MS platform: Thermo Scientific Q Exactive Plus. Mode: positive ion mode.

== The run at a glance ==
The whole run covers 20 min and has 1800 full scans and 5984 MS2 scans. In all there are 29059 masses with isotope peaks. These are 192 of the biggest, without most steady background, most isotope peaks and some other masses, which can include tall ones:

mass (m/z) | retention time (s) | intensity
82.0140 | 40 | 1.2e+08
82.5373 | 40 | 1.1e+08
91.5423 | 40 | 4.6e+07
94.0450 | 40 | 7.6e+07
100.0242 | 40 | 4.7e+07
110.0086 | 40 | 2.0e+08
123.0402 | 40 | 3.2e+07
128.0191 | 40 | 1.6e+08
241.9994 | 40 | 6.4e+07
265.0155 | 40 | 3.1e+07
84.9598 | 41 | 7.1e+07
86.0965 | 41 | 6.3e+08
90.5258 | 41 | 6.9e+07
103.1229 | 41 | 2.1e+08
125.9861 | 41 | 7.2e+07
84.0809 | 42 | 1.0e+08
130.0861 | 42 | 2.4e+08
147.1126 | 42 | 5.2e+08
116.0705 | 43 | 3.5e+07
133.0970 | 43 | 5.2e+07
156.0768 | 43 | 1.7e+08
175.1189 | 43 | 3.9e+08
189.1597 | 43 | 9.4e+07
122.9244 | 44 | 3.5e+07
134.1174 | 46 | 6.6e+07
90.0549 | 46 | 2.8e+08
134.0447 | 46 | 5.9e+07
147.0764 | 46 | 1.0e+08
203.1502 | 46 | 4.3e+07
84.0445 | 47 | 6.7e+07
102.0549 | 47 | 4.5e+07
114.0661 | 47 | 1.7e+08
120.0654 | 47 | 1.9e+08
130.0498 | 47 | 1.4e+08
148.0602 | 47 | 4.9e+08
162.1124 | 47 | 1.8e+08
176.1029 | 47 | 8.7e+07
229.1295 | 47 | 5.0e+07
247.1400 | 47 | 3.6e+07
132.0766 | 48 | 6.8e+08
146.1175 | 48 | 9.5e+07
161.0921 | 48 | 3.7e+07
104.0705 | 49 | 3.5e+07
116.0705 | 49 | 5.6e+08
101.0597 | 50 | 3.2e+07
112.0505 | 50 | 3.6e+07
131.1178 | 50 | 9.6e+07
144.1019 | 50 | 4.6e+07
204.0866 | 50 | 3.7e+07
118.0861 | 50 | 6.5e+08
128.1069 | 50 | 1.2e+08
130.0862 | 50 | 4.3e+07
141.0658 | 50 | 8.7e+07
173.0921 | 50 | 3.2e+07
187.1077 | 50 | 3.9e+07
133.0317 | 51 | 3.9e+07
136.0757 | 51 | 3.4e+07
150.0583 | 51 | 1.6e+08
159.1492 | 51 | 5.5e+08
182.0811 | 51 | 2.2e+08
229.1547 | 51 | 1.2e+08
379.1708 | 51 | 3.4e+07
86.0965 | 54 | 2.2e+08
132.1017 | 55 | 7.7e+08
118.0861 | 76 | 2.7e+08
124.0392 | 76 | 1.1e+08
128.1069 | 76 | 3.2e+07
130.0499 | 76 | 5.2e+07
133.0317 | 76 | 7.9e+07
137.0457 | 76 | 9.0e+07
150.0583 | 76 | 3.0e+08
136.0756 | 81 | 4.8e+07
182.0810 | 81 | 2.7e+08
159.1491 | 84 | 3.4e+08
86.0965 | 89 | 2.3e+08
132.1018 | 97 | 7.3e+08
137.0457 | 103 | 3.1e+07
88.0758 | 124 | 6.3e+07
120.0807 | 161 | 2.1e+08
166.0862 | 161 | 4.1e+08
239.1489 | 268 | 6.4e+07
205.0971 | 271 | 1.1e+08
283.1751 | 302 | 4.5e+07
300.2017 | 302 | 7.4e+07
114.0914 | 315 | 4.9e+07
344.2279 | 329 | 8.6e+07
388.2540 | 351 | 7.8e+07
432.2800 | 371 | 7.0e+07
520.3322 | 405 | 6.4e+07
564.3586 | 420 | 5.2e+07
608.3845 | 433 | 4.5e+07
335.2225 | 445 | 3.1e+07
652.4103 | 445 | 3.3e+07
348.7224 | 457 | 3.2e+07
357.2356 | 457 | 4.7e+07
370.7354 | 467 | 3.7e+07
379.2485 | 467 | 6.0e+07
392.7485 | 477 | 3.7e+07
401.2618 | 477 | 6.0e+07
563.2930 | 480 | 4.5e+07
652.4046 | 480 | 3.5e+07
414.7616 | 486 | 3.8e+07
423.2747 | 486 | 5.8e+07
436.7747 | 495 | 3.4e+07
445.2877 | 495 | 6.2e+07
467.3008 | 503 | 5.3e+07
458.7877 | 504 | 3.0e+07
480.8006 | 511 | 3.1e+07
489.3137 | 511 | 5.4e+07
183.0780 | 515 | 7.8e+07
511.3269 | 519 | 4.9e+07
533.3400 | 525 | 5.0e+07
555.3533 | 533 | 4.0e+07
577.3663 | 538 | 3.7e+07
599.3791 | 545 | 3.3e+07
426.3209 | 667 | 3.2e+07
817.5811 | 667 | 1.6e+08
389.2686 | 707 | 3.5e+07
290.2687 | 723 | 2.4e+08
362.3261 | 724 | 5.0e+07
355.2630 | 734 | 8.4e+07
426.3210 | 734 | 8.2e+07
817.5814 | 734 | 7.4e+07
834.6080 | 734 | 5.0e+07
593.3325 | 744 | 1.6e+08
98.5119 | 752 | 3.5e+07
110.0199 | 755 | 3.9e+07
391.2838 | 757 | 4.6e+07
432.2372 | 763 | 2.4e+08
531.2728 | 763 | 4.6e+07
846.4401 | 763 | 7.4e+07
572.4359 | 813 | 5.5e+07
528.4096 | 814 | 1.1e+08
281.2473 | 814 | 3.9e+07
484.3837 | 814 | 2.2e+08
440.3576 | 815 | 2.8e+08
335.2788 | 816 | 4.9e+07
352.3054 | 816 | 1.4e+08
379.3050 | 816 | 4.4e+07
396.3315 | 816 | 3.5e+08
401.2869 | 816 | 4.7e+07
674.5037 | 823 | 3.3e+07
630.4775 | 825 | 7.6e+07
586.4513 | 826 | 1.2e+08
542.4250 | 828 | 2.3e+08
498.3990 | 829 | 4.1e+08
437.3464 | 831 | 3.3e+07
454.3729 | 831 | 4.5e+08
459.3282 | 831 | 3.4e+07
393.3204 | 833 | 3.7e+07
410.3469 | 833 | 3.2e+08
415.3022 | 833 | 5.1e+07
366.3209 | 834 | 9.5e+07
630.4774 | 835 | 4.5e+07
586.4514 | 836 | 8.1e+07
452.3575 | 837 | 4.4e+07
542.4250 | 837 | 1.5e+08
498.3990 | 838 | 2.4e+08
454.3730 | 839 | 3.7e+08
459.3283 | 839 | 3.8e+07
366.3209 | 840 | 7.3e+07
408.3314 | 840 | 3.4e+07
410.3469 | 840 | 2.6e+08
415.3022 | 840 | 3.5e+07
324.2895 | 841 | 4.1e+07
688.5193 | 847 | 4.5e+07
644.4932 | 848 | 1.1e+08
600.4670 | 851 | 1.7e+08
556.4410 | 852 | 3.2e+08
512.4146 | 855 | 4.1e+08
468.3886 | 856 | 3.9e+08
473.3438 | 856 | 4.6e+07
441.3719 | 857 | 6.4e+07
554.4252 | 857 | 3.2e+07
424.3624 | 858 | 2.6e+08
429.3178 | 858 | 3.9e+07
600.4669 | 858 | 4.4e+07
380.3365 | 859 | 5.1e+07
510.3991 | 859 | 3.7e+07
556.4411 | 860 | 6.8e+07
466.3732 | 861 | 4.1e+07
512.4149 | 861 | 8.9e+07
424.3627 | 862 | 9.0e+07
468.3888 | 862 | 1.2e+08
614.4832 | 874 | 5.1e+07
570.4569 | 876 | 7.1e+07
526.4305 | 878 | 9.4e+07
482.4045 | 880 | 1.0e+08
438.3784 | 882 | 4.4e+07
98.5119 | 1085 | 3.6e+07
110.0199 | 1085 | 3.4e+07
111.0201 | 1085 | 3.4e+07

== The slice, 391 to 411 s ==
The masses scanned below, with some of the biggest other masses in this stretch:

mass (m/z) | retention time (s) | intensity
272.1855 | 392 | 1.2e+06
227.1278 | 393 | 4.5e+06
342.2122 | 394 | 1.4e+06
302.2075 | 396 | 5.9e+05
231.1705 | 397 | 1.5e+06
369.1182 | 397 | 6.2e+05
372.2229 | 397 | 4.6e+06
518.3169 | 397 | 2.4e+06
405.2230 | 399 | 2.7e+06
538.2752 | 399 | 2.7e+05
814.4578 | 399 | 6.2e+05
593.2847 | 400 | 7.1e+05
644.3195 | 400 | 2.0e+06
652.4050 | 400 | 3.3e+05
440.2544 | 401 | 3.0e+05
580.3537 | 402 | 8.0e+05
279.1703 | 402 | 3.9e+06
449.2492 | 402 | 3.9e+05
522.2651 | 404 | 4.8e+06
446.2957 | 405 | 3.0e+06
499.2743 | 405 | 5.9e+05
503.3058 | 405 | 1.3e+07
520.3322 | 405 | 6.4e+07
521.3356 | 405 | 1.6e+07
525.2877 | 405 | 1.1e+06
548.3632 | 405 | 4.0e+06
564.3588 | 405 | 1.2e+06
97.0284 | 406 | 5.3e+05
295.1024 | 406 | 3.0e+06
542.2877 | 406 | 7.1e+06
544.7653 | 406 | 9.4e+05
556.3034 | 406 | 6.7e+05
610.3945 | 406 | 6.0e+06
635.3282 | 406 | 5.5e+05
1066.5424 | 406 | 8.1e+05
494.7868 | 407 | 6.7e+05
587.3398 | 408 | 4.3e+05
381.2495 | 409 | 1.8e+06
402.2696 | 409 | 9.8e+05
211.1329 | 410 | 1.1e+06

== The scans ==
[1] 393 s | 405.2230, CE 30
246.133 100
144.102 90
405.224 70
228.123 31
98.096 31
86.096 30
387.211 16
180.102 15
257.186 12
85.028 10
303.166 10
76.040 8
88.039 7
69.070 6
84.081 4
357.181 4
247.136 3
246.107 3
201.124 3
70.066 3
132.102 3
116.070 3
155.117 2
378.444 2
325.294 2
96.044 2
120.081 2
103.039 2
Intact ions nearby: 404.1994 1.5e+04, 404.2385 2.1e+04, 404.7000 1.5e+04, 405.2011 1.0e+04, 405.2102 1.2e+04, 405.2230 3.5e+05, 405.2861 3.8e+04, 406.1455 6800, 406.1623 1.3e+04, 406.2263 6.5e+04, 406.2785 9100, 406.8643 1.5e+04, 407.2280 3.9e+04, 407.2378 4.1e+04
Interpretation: Likely formula C18H32N2O8 ([M+H]+, ion C18H33N2O8+). Likely class: Carboxylic acids and derivatives.
Peaks:
69.070 = C5H9+
76.040 = C2H6NO2+
84.081 = C5H10N+
85.028 = C4H5O2+
86.096 = C5H12N+
88.039 = C3H6NO2+
98.096 = C6H12N+
144.102 = C7H14NO2+
180.102 = C10H14NO2+
228.123 = C11H18NO4+
246.133 = C11H20NO5+
257.186 = C13H25N2O3+
387.211 = C18H31N2O7+ (H2O lost)
405.224 = C18H33N2O8+ (precursor)

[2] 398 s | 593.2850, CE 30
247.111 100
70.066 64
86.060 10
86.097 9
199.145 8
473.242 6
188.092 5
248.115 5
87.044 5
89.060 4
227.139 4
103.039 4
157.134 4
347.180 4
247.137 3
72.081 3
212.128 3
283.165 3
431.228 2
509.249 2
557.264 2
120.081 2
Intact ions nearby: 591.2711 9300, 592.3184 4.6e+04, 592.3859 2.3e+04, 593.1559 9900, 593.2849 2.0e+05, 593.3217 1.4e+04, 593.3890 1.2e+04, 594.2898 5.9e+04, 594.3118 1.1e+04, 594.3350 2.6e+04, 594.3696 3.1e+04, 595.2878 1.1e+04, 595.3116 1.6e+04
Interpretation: By mass alone: 86.097 C5H12N+, 86.060 C4H8NO+, 70.066 C4H8N+. Possible markers: 70.066 (proline immonium). Candidate ion formulas, none certain: C33H41N2O8+, score 0.31.

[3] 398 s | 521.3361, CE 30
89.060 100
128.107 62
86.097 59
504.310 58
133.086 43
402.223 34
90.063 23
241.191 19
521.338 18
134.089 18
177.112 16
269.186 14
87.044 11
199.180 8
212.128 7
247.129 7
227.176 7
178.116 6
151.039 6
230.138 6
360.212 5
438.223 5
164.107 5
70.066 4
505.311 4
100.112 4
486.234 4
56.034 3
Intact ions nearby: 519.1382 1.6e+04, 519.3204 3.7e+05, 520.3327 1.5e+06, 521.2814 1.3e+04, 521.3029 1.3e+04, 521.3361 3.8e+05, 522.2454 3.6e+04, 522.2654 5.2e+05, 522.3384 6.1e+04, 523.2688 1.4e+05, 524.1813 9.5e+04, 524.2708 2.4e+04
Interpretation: Ion formula C22H50NO12+; adduct and structure open. Likely class: Organooxygen compounds. The selected precursor is its M+1 isotope peak.

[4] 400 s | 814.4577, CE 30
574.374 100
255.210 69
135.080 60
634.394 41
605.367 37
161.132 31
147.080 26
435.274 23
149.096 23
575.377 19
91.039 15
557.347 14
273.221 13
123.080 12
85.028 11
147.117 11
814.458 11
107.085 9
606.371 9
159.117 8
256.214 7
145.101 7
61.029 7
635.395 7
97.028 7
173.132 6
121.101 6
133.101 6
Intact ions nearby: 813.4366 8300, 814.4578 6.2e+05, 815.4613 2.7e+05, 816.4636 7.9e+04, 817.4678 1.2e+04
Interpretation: Mass differences fit C6H12O6 to 634.394. By mass alone: 173.132 C13H17+, 161.132 C12H17+, 159.117 C12H15+, 149.096 C10H13O+, 147.117 C11H15+, 145.101 C11H13+, 135.080 C9H11O+, 123.080 C8H11O+, 121.101 C9H13+, 107.085 C8H11+, 97.028 C5H5O2+, 91.039 C3H7O3+, 85.028 C4H5O2+, 61.029 C2H5O2+.

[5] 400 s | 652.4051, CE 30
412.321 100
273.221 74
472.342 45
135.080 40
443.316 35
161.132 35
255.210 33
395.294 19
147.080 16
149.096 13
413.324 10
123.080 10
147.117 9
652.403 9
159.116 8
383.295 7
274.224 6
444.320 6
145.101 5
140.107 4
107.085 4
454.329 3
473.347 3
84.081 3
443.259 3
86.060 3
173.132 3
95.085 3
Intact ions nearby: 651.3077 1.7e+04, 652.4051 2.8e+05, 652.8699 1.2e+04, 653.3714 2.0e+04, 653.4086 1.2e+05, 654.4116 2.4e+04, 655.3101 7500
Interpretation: Mass differences fit C6H12O6 to 472.342. Candidate ion formulas, none certain: C35H58NO10+, score 0.82. If right, neutral C35H54O10, [M+NH4]+. Under C35H58NO10+: assigned product ions: 472.342 C29H46NO4+, 443.316 C28H43O4+, 412.321 C27H42NO2+, 395.294 C27H39O2+, 383.295 C26H39O2+, 273.221 C19H29O+, 255.210 C19H27+, 161.132 C12H17+, 159.116 C12H15+, 149.096 C10H13O+, 147.117 C11H15+, 147.080 C10H11O+, 145.101 C11H13+, 135.080 C9H11O+, 123.080 C8H11O+, 107.085 C8H11+.

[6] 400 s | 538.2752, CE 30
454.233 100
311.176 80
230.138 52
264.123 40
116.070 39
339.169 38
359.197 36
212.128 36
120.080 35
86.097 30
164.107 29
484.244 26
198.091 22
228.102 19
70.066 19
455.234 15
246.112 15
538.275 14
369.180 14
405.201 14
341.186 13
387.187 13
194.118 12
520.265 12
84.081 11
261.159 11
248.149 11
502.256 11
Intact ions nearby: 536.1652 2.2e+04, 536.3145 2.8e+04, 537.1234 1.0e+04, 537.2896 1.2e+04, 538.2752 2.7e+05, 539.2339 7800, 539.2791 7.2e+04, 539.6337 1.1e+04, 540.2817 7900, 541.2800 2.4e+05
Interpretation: Likely formula C26H39N3O9 ([M+H]+, ion C26H40N3O9+).
Peaks:
70.066 = C4H8N+
84.081 = C5H10N+
86.097 = C5H12N+
116.070 = C5H10NO2+
120.080 = C8H10N+
164.107 = C10H14NO+
194.118 = C11H16NO2+
198.091 = C13H12NO+
212.128 = C11H18NO3+
228.102 = C14H14NO2+
230.138 = C11H20NO4+
246.112 = C14H16NO3+
248.149 = C11H22NO5+
261.159 = C15H21N2O2+
264.123 = C14H18NO4+
311.176 = C19H23N2O2+
339.169 = C17H25NO6+•
341.186 = C20H25N2O3+
359.197 = C20H27N2O4+
387.187 = C18H29NO8+•
405.201 = C21H29N2O6+
454.233 = C25H32N3O5+
484.244 = C26H34N3O6+ (3 H2O lost)
502.256 = C26H36N3O7+ (2 H2O lost)
520.265 = C26H38N3O8+ (H2O lost)
538.275 = C26H40N3O9+ (precursor)
Possible structures for C26H39N3O9 [M+H]+ (probability):
CC(C)CC(NCC(=O)C(O)C(O)C(O)CO)C(=O)NC(Cc1ccccc1)C(=O)N1CCCC1C(=O)O (in silico), p=0.10
not listed, p=0.90

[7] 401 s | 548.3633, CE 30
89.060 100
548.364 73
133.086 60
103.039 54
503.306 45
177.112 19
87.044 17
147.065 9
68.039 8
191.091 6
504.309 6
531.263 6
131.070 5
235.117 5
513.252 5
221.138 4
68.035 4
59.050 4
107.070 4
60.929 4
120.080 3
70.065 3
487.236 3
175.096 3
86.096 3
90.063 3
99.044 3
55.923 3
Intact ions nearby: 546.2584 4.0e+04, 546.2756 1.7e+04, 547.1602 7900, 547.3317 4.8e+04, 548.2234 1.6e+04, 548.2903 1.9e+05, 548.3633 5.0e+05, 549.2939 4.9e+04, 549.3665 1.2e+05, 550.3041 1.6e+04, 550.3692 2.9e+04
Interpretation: Likely formula C24H50O12 ([M+NH4]+, ion C24H54NO12+). Likely class: Organooxygen compounds.
Peaks:
87.044 = C4H7O2+
89.060 = C4H9O2+
103.039 = C4H7O3+
131.070 = C6H11O3+
147.065 = C6H11O4+
177.112 = C8H17O4+
191.091 = C8H15O5+
221.138 = C10H21O5+
235.117 = C10H19O6+
503.306 = C22H47O12+ (C2H7N lost)
548.364 = C24H54NO12+ (precursor)

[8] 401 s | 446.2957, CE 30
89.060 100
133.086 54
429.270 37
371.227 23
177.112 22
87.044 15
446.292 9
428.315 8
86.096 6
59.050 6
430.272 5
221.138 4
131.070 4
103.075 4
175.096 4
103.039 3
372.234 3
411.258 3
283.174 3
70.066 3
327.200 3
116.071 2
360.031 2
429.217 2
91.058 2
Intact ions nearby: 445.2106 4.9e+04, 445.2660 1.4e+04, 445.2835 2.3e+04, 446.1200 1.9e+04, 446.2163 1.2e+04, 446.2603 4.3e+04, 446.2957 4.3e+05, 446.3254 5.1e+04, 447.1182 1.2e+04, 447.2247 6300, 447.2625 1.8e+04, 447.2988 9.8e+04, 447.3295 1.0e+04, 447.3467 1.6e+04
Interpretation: Likely formula C19H40O10 ([M+NH4]+, ion C19H44NO10+). Likely class: Organooxygen compounds.
Peaks:
59.050 = C3H7O+
87.044 = C4H7O2+
89.060 = C4H9O2+
177.112 = C8H17O4+
221.138 = C10H21O5+
371.227 = C16H35O9+ (C3H9NO lost)
429.270 = C19H41O10+ (NH3 lost)
446.292 = C19H44NO10+ (precursor)
Possible structures for C19H40O10 [M+NH4]+ (probability):
CC(O)COCCOCCOCCOCCOCCOCCOCCOCCO, p=0.27
CC(CO)OCCOCCOCCOCCOCCOCCOCCOCCO (in silico), p=0.09
nonaethylene glycol monomethyl ether, COCCOCCOCCOCCOCCOCCOCCOCCOCCO, p=0.07
OCCCOCCOCCOCCOCCOCCOCCOCCOCCO (in silico), p=0.04
not listed, p=0.53

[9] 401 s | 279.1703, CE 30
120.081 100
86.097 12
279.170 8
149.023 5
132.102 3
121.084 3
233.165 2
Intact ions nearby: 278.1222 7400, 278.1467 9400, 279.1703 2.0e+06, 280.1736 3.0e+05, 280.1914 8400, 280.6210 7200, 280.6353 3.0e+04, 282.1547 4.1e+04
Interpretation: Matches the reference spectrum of H-Phe-Leu-OH. Formula C15H22N2O3, ion [M+H]+, structure CC(C)CC(NC(=O)C(N)Cc1ccccc1)C(=O)O. The isomer Phenylalanylisoleucine (CCC(C)C(NC(=O)C(N)Cc1ccccc1)C(=O)O) fits about as well. Class: Organic acids and derivatives / Carboxylic acids and derivatives.
Peaks:
86.097 = C5H12N+
120.081 = C8H10N+
132.102 = C6H14NO2+
233.165 = C14H21N2O+ (CH2O2 lost)
279.170 = C15H23N2O3+ (precursor)

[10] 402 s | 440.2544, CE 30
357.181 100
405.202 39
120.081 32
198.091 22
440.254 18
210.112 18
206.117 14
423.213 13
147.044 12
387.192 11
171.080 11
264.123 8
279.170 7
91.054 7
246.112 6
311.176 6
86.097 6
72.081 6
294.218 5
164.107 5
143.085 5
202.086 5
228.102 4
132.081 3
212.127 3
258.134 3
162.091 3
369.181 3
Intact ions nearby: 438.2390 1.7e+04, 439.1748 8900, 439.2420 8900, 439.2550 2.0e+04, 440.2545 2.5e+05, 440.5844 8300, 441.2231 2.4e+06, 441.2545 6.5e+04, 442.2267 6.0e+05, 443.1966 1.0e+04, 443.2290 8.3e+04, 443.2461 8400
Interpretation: Likely formula C25H33N3O4 ([M+H]+, ion C25H34N3O4+). This scan alone may not settle the call.
Peaks:
72.081 = C4H10N+
86.097 = C5H12N+
91.054 = C7H7+
120.081 = C8H10N+
143.085 = C11H11+
147.044 = C9H7O2+
164.107 = C10H14NO+
171.080 = C12H11O+
198.091 = C13H12NO+
202.086 = C12H12NO2+
206.117 = C12H16NO2+
210.112 = C11H16NO3+
228.102 = C14H14NO2+
246.112 = C14H16NO3+
264.123 = C14H18NO4+
279.170 = C15H23N2O3+
294.218 = C16H28N3O2+
311.176 = C19H23N2O2+
357.181 = C20H25N2O4+ (C5H9N lost)
440.254 = C25H34N3O4+ (precursor)
Possible structures for C25H33N3O4 [M+H]+ (probability):
O=C(C=Cc1ccc(O)cc1)NCCCCNCCCNC(=O)CCc1ccc(O)cc1 (in silico), p=0.09
NCCCCN(CCCNC(=O)CCc1ccc(O)cc1)C(=O)C=Cc1ccc(O)cc1 (in silico), p=0.07
not listed, p=0.84

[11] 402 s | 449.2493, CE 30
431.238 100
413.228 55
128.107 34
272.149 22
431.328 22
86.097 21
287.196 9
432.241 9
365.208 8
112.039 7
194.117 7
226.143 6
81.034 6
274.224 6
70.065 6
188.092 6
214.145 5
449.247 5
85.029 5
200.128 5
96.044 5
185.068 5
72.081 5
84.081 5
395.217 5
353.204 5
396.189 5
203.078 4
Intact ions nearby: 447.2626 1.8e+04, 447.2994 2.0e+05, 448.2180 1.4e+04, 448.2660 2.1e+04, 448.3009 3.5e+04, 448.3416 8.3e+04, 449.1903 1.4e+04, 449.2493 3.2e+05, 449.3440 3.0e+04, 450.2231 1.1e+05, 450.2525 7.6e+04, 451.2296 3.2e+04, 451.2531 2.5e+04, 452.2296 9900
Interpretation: Formula only (level 4): C20H36N2O9, [M+H]+.
Peaks:
70.065 = C4H8N+
72.081 = C4H10N+
81.034 = C5H5O+
84.081 = C5H10N+
85.029 = C4H5O2+
86.097 = C5H12N+
96.044 = C5H6NO+
112.039 = C5H6NO2+
128.107 = C7H14NO+
188.092 = C8H14NO4+
194.117 = C11H16NO2+
200.128 = C10H18NO3+
214.145 = C11H20NO3+
226.143 = C12H20NO3+
272.149 = C13H22NO5+
287.196 = C14H27N2O4+
365.208 = C19H29N2O5+
395.217 = C20H31N2O6+ (3 H2O lost)
413.228 = C20H33N2O7+ (2 H2O lost)
431.238 = C20H35N2O8+ (H2O lost)
449.247 = C20H37N2O9+ (precursor)

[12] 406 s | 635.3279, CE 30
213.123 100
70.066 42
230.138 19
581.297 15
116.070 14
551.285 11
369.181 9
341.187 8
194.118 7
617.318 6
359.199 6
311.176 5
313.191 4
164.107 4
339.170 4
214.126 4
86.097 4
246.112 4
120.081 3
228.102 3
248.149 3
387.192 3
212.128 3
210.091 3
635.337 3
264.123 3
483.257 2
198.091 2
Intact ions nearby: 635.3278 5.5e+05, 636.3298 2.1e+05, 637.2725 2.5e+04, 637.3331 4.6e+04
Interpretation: Likely formula C31H46N4O10 ([M+H]+, ion C31H47N4O10+).
Peaks:
70.066 = C4H8N+
116.070 = C5H10NO2+
164.107 = C10H14NO+
194.118 = C11H16NO2+
213.123 = C10H17N2O3+
230.138 = C11H20NO4+
311.176 = C19H23N2O2+
313.191 = C19H25N2O2+
339.170 = C20H23N2O3+
341.187 = C20H25N2O3+
369.181 = C21H25N2O4+
581.297 = C31H41N4O7+ (3 H2O lost)
617.318 = C31H45N4O9+ (H2O lost)
Possible structures for C31H46N4O10 [M+H]+ (probability):
CC(C)CC(NCC(=O)C(O)C(O)C(O)CO)C(=O)NC(Cc1ccccc1)C(=O)N1CCCC1C(=O)N1CCCC1C(=O)O (in silico), p=0.11
not listed, p=0.89

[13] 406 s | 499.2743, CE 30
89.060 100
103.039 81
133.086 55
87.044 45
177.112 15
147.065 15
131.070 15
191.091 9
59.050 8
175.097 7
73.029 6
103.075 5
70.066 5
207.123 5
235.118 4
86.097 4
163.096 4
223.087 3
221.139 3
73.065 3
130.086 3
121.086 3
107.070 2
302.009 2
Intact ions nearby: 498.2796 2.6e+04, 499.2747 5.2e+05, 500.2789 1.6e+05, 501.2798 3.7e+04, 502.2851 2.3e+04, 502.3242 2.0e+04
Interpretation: Ion formula C22H43O12+; adduct and structure open.
Peaks:
59.050 = C3H7O+
73.029 = C3H5O2+
87.044 = C4H7O2+
89.060 = C4H9O2+
103.039 = C4H7O3+
103.075 = C5H11O2+
131.070 = C6H11O3+
147.065 = C6H11O4+
175.097 = C8H15O4+
177.112 = C8H17O4+
191.091 = C8H15O5+
207.123 = C9H19O5+
235.118 = C10H19O6+

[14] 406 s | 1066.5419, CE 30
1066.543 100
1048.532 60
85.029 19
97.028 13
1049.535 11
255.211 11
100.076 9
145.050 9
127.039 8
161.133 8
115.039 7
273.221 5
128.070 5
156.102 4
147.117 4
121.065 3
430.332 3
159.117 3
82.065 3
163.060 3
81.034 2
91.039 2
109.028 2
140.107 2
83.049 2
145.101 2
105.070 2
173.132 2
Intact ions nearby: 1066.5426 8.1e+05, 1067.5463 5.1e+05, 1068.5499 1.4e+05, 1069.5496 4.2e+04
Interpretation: Likely formula C50H83NO23 ([M+H]+, ion C50H84NO23+). Likely class: Steroids and steroid derivatives.
Peaks:
82.065 = C5H8N+
85.029 = C4H5O2+
97.028 = C5H5O2+
100.076 = C5H10NO+
115.039 = C5H7O3+
121.065 = C8H9O+
127.039 = C6H7O3+
128.070 = C6H10NO2+
145.050 = C6H9O4+
147.117 = C11H15+
156.102 = C8H14NO2+
159.117 = C12H15+
161.133 = C12H17+
163.060 = C6H11O5+
255.211 = C19H27+
273.221 = C19H29O+
430.332 = C27H44NO3+
1048.532 = C50H82NO22+ (H2O lost)
1066.543 = C50H84NO23+ (precursor)
Possible structures for C50H83NO23 [M+H]+ (probability):
CC1CNC2C(C)C3C(CC4C5CCC6CC(OC7OC(CO)C(OC8OC(CO)C(O)C(OC9OCC(O)C(O)C9O)C8OC8OC(CO)C(O)C(O)C8O)C(O)C7O)CCC6(C)C5CCC43C)OC2(O)C1O, p=0.21
CC1C2C(CC3C4CCC5CC(OC6OC(CO)C(OC7OC(CO)C(O)C(OC8OCC(O)C(O)C8O)C7OC7OC(CO)C(O)C(O)C7O)C(O)C6O)CCC5(C)C4CCC32C)OC12NCC(CO)CC2O (in silico), p=0.03
not listed, p=0.76

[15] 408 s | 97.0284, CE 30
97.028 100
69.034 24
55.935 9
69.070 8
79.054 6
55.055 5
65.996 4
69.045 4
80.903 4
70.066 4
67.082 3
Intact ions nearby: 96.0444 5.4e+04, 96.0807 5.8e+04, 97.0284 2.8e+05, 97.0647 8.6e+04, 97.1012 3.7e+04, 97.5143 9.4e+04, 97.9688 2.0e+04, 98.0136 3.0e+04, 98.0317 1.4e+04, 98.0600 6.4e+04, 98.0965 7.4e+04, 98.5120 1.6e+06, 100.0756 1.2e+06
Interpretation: Elutes with scan 14, which has this ion among its fragments, so it may be a piece broken off in the ion source. Going by this scan only: Mass differences fit CO to 69.034. By mass alone: 69.034 C4H5O+.

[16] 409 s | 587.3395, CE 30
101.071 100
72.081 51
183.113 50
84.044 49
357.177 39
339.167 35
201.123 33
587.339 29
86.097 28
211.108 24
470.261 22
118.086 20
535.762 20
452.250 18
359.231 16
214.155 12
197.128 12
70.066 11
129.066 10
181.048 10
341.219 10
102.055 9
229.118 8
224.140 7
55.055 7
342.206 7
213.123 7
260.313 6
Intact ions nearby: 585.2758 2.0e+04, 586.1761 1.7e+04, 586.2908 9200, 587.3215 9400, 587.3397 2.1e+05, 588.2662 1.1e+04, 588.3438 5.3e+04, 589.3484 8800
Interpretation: Likely formula C26H46N6O9 ([M+H]+, ion C26H47N6O9+). Likely class: Carboxylic acids and derivatives.
Peaks:
55.055 = C4H7+
70.066 = C4H8N+
72.081 = C4H10N+
84.044 = C4H6NO+
86.097 = C5H12N+
101.071 = C4H9N2O+
102.055 = C4H8NO2+
118.086 = C5H12NO2+
129.066 = C5H9N2O2+
183.113 = C9H15N2O2+
197.128 = C10H17N2O2+
201.123 = C9H17N2O3+
211.108 = C10H15N2O3+
213.123 = C10H17N2O3+
214.155 = C10H20N3O2+
224.140 = C11H18N3O2+
229.118 = C10H17N2O4+
339.167 = C15H23N4O5+
341.219 = C16H29N4O4+
357.177 = C15H25N4O6+
452.250 = C21H34N5O6+
470.261 = C21H36N5O7+
587.339 = C26H47N6O9+ (precursor)

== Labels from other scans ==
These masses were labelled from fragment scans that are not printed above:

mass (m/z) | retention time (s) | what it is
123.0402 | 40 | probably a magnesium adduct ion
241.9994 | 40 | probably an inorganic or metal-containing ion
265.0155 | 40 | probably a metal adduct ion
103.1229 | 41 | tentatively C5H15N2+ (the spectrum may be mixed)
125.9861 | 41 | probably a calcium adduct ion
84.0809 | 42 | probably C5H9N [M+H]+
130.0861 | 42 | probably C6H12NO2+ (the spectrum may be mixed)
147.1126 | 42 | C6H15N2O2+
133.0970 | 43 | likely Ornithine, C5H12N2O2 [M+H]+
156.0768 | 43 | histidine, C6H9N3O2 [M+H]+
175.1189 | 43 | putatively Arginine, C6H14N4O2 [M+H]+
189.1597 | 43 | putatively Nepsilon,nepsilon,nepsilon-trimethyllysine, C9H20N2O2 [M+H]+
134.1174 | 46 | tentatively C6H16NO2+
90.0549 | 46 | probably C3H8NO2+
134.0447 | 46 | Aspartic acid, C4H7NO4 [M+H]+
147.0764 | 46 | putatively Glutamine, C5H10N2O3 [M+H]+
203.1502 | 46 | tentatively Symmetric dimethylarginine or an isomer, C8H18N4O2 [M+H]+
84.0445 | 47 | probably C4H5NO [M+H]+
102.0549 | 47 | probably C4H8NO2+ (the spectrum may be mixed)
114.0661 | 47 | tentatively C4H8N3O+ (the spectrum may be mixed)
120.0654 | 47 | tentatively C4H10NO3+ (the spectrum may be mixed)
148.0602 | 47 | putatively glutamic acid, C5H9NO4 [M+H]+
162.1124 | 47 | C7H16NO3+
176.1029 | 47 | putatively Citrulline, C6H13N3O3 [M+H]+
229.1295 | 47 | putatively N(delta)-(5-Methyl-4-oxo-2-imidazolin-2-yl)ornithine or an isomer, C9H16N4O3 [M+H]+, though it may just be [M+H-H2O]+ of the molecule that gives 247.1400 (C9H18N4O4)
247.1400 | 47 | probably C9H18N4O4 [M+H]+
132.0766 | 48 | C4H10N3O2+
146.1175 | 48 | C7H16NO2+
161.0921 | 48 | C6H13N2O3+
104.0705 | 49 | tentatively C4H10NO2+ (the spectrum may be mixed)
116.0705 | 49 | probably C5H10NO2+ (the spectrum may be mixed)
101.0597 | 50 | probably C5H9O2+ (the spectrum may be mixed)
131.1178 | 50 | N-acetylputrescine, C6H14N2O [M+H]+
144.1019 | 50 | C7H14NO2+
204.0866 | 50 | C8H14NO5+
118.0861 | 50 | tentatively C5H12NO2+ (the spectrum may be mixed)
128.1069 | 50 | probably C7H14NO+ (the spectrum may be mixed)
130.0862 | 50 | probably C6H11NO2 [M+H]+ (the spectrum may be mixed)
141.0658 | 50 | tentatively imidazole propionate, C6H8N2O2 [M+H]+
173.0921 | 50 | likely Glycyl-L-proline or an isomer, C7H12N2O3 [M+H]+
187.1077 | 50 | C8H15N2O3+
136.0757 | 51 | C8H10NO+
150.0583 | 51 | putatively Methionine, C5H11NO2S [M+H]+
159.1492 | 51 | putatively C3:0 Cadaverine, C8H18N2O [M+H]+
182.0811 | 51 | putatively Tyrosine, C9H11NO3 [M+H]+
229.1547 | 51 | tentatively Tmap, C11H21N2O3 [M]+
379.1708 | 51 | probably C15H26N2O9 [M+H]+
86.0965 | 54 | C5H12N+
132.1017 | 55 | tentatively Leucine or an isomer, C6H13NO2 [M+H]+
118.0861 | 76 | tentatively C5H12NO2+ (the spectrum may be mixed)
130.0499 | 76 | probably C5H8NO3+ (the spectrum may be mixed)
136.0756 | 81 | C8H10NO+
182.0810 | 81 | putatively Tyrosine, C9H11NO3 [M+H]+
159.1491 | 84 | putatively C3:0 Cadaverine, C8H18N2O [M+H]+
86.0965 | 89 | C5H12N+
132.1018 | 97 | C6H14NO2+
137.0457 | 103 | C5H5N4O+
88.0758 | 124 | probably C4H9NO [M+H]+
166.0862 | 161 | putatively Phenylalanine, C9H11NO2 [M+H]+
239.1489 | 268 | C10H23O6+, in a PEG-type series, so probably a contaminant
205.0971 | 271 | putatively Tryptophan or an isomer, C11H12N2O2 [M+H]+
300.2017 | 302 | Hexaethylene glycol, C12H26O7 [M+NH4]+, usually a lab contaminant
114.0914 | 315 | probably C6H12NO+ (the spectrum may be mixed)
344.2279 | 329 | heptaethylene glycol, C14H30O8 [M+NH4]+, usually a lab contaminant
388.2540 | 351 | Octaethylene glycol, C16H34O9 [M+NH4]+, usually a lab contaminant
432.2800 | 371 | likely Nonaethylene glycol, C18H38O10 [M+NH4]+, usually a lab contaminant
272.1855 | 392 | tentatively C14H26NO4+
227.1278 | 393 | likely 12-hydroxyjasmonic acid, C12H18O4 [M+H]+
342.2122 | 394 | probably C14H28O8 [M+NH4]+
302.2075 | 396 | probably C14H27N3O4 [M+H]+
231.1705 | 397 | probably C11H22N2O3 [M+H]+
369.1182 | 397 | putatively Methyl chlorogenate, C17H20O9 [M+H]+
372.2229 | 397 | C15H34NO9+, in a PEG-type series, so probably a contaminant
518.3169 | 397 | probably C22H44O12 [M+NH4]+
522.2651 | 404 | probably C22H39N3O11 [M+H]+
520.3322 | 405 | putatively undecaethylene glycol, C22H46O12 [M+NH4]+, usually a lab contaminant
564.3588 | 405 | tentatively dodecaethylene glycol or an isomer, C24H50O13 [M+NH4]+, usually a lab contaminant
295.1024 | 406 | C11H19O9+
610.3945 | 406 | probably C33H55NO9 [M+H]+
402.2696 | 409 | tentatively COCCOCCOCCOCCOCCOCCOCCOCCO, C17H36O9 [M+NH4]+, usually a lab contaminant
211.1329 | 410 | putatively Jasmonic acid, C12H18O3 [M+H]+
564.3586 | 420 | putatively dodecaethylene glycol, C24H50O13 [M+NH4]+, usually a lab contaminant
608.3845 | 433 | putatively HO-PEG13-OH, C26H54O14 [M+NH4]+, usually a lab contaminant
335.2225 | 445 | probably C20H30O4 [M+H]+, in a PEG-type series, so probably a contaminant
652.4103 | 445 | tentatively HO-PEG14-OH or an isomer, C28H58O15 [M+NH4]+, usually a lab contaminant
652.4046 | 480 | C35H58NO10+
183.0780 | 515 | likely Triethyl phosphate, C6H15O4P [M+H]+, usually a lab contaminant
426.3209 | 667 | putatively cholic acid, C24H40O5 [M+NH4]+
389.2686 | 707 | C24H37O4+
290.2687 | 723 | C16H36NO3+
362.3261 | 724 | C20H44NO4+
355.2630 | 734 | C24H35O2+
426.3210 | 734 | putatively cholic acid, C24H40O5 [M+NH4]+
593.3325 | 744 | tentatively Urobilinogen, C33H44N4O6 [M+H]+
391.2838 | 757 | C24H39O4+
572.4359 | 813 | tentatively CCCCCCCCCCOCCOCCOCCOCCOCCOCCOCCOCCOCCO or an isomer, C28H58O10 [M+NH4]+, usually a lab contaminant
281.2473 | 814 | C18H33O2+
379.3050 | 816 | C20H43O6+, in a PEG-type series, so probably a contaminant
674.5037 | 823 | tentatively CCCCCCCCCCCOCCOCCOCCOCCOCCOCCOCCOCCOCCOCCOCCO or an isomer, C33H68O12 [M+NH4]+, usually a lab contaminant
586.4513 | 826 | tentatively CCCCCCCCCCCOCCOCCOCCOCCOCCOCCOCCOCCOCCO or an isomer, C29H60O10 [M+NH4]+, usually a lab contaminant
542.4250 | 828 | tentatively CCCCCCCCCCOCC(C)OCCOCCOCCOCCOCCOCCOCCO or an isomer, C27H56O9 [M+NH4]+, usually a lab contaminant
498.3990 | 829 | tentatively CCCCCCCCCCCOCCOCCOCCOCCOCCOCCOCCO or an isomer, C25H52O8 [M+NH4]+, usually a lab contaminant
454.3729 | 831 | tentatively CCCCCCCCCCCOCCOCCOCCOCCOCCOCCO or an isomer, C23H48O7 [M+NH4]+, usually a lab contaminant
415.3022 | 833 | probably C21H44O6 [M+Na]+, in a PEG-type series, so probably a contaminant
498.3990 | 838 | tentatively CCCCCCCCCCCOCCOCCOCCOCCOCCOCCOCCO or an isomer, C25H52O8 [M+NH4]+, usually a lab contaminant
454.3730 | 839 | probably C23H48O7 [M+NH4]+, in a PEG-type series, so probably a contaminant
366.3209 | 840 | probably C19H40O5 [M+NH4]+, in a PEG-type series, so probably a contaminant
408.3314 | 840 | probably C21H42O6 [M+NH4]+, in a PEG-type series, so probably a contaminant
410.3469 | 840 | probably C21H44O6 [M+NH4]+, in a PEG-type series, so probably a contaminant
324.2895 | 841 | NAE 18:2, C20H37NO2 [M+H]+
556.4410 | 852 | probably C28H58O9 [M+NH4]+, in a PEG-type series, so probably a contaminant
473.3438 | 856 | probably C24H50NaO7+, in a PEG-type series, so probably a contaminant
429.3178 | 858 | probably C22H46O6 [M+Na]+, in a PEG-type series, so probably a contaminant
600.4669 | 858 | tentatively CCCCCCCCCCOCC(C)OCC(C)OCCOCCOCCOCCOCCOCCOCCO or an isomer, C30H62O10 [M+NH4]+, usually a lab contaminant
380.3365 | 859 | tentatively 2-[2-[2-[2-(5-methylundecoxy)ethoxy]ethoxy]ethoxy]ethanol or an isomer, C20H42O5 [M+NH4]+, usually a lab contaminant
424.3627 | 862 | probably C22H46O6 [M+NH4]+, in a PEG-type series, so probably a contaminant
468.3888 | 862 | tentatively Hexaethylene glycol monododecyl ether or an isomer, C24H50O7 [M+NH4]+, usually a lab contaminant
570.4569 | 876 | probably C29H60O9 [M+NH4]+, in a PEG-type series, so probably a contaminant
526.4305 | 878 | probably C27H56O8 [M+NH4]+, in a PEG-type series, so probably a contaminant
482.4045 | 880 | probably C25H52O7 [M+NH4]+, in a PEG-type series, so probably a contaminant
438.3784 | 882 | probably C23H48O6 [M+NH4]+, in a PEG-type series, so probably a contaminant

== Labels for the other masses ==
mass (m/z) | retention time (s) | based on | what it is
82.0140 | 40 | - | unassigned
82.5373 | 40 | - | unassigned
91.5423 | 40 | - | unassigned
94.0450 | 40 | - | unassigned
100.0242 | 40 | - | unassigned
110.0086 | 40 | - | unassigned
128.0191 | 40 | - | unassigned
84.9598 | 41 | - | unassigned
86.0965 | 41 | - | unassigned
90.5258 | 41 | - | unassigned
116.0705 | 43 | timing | probably [M+H-NH3]+ of the molecule that gives 133.0970 (likely Ornithine)
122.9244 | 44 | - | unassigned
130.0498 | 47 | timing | probably [M+H-NH3]+ of the molecule that gives 147.0764 (putatively Glutamine)
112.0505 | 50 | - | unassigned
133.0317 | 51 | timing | probably [M+H-NH3]+ of the molecule that gives 150.0583 (putatively Methionine)
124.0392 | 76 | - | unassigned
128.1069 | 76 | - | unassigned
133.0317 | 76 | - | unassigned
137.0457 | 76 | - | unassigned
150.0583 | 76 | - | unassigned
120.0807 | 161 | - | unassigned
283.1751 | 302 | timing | probably [M+H]+ of the molecule that gives 300.2017 (Hexaethylene glycol), usually a lab contaminant
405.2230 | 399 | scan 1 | probably C18H32N2O8 [M+H]+
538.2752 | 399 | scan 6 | probably C26H39N3O9 [M+H]+
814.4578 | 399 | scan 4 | unassigned
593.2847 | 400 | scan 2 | unassigned
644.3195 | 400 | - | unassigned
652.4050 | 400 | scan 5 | unassigned
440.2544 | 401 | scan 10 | probably C25H33N3O4 [M+H]+
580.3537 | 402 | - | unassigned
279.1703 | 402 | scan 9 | putatively H-Phe-Leu-OH or an isomer, C15H22N2O3 [M+H]+
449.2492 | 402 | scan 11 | probably C20H36N2O9 [M+H]+
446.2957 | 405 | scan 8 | probably C19H40O10 [M+NH4]+, in a PEG-type series, so probably a contaminant
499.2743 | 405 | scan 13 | C22H43O12+
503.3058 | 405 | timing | probably [M+H]+ of the molecule that gives 520.3322 (putatively undecaethylene glycol), usually a lab contaminant
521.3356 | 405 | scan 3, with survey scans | probably an isotope peak of 520.3322
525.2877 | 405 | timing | probably [M+Na]+ of the molecule that gives 520.3322 (putatively undecaethylene glycol), usually a lab contaminant
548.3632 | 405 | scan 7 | probably C24H50O12 [M+NH4]+, in a PEG-type series, so probably a contaminant
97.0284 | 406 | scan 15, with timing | probably an in-source fragment of the molecule that gives 1066.5424 (C50H83NO23)
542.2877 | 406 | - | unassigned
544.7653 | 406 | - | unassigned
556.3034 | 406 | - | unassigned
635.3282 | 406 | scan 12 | probably C31H46N4O10 [M+H]+
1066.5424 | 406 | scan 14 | probably C50H83NO23 [M+H]+
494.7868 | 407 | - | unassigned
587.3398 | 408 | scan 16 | probably C26H46N6O9 [M+H]+
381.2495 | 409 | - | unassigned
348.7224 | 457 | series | likely an ethoxylated polymer, one of a series with steps of C2H4O
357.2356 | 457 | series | likely an ethoxylated polymer, one of a series with steps of C2H4O
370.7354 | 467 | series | likely an ethoxylated polymer, one of a series with steps of C2H4O
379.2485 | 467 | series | likely an ethoxylated polymer, one of a series with steps of C2H4O
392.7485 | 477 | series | likely an ethoxylated polymer, one of a series with steps of C2H4O
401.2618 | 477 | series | likely an ethoxylated polymer, one of a series with steps of C2H4O
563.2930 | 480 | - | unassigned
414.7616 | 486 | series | likely an ethoxylated polymer, one of a series with steps of C2H4O
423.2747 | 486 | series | likely an ethoxylated polymer, one of a series with steps of C2H4O
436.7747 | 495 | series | likely an ethoxylated polymer, one of a series with steps of C2H4O
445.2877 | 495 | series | likely an ethoxylated polymer, one of a series with steps of C2H4O
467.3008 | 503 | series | likely an ethoxylated polymer, one of a series with steps of C2H4O
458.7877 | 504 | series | likely an ethoxylated polymer, one of a series with steps of C2H4O
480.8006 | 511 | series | likely an ethoxylated polymer, one of a series with steps of C2H4O
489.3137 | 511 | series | likely an ethoxylated polymer, one of a series with steps of C2H4O
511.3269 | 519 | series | likely an ethoxylated polymer, one of a series with steps of C2H4O
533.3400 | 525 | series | likely an ethoxylated polymer, one of a series with steps of C2H4O
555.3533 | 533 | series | likely an ethoxylated polymer, one of a series with steps of C2H4O
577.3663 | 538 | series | likely an ethoxylated polymer, one of a series with steps of C2H4O
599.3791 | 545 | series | likely an ethoxylated polymer, one of a series with steps of C2H4O
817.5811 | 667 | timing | probably [2M+H]+ of the molecule that gives 426.3209 (putatively cholic acid)
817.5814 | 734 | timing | probably [2M+H]+ of the molecule that gives 426.3210 (putatively cholic acid)
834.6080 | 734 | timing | probably [2M+NH4]+ of the molecule that gives 426.3210 (putatively cholic acid)
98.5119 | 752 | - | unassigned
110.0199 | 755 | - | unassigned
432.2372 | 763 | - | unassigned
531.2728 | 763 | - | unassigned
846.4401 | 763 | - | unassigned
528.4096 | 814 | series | likely an ethoxylated polymer, one of a series with steps of C2H4O
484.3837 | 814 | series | likely an ethoxylated polymer, one of a series with steps of C2H4O
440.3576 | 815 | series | likely an ethoxylated polymer, one of a series with steps of C2H4O
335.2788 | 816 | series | likely an ethoxylated polymer, one of a series with steps of C2H4O
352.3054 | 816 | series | likely an ethoxylated polymer, one of a series with steps of C2H4O
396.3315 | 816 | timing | probably [M+NH4]+ of the molecule that gives 379.3050 (C20H42O6), in a PEG-type series, so probably a contaminant
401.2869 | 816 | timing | probably [M+Na]+ of the molecule that gives 379.3050 (C20H42O6), in a PEG-type series, so probably a contaminant
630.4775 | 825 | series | likely an ethoxylated polymer, one of a series with steps of C2H4O
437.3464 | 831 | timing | probably [M+H]+ of the molecule that gives 454.3729 (tentatively CCCCCCCCCCCOCCOCCOCCOCCOCCOCCO or an isomer), usually a lab contaminant
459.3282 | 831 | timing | probably [M+Na]+ of the molecule that gives 454.3729 (tentatively CCCCCCCCCCCOCCOCCOCCOCCOCCOCCO or an isomer), usually a lab contaminant
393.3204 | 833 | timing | probably [M+H]+ of the molecule that gives 415.3022 (C21H44O6), in a PEG-type series, so probably a contaminant
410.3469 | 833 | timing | probably [M+NH4]+ of the molecule that gives 415.3022 (C21H44O6), in a PEG-type series, so probably a contaminant
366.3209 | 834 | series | likely an ethoxylated polymer, one of a series with steps of C2H4O
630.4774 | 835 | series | likely an ethoxylated polymer, one of a series with steps of C2H4O
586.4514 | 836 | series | likely an ethoxylated polymer, one of a series with steps of C2H4O
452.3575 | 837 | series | likely an ethoxylated polymer, one of a series with steps of C2H4O
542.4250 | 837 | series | likely an ethoxylated polymer, one of a series with steps of C2H4O
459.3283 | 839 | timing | probably [M+Na]+ of the molecule that gives 454.3730 (C23H48O7), in a PEG-type series, so probably a contaminant
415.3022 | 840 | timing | probably [M+Na]+ of the molecule that gives 410.3469 (C21H44O6), in a PEG-type series, so probably a contaminant
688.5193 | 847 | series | likely an ethoxylated polymer, one of a series with steps of C2H4O
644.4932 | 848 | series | likely an ethoxylated polymer, one of a series with steps of C2H4O
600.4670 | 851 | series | likely an ethoxylated polymer, one of a series with steps of C2H4O
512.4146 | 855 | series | likely an ethoxylated polymer, one of a series with steps of C2H4O
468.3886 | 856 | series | likely an ethoxylated polymer, one of a series with steps of C2H4O
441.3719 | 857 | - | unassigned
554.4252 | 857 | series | likely an ethoxylated polymer, one of a series with steps of C2H4O
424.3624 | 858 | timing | probably [M+NH4]+ of the molecule that gives 429.3178 (C22H46O6), in a PEG-type series, so probably a contaminant
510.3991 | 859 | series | likely an ethoxylated polymer, one of a series with steps of C2H4O
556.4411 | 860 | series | likely an ethoxylated polymer, one of a series with steps of C2H4O
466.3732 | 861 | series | likely an ethoxylated polymer, one of a series with steps of C2H4O
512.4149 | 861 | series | likely an ethoxylated polymer, one of a series with steps of C2H4O
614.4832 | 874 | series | likely an ethoxylated polymer, one of a series with steps of C2H4O
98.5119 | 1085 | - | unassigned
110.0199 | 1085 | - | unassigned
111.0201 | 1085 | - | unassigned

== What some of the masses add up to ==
- At 43 s, 2 masses probably come from one molecule, likely Ornithine (C5H12N2O2): 133.0970 [M+H]+ and 116.0705 [M+H-NH3]+.
- At 46 s, 2 masses probably come from one molecule, putatively Glutamine (C5H10N2O3): 147.0764 [M+H]+ and 130.0498 [M+H-NH3]+.
- At 51 s, 2 masses probably come from one molecule, putatively Methionine (C5H11NO2S): 150.0583 [M+H]+ and 133.0317 [M+H-NH3]+.
- At 302 s, 2 masses probably come from one molecule, Hexaethylene glycol (C12H26O7), usually a lab contaminant: 300.2017 [M+NH4]+ and 283.1751 [M+H]+.
- At 405 s, 3 masses probably come from one molecule, putatively undecaethylene glycol (C22H46O12), usually a lab contaminant: 520.3322 [M+NH4]+, 503.3058 [M+H]+ and 525.2877 [M+Na]+.
- At 406 s, 2 masses probably come from one molecule, C50H83NO23: 1066.5424 [M+H]+ and 97.0284 fragment.
- At 667 s, 2 masses probably come from one molecule, putatively cholic acid (C24H40O5): 426.3209 [M+NH4]+ and 817.5811 [2M+H]+.
- At 734 s, 3 masses probably come from one molecule, putatively cholic acid (C24H40O5): 426.3210 [M+NH4]+, 817.5814 [2M+H]+ and 834.6080 [2M+NH4]+.
- At 816 s, 3 masses probably come from one molecule, C20H42O6, in a PEG-type series, so probably a contaminant: 379.3050 [M+H]+, 401.2869 [M+Na]+ and 396.3315 [M+NH4]+.
- At 831 s, 3 masses probably come from one molecule, tentatively CCCCCCCCCCCOCCOCCOCCOCCOCCOCCO or an isomer (C23H48O7), usually a lab contaminant: 454.3729 [M+NH4]+, 437.3464 [M+H]+ and 459.3282 [M+Na]+.
- At 833 s, 3 masses probably come from one molecule, C21H44O6, in a PEG-type series, so probably a contaminant: 415.3022 [M+Na]+, 393.3204 [M+H]+ and 410.3469 [M+NH4]+.
- At 839 s, 2 masses probably come from one molecule, C23H48O7, in a PEG-type series, so probably a contaminant: 454.3730 [M+NH4]+ and 459.3283 [M+Na]+.
- At 840 s, 2 masses probably come from one molecule, C21H44O6, in a PEG-type series, so probably a contaminant: 410.3469 [M+NH4]+ and 415.3022 [M+Na]+.
- At 858 s, 2 masses probably come from one molecule, C22H46O6, in a PEG-type series, so probably a contaminant: 429.3178 [M+Na]+ and 424.3624 [M+NH4]+.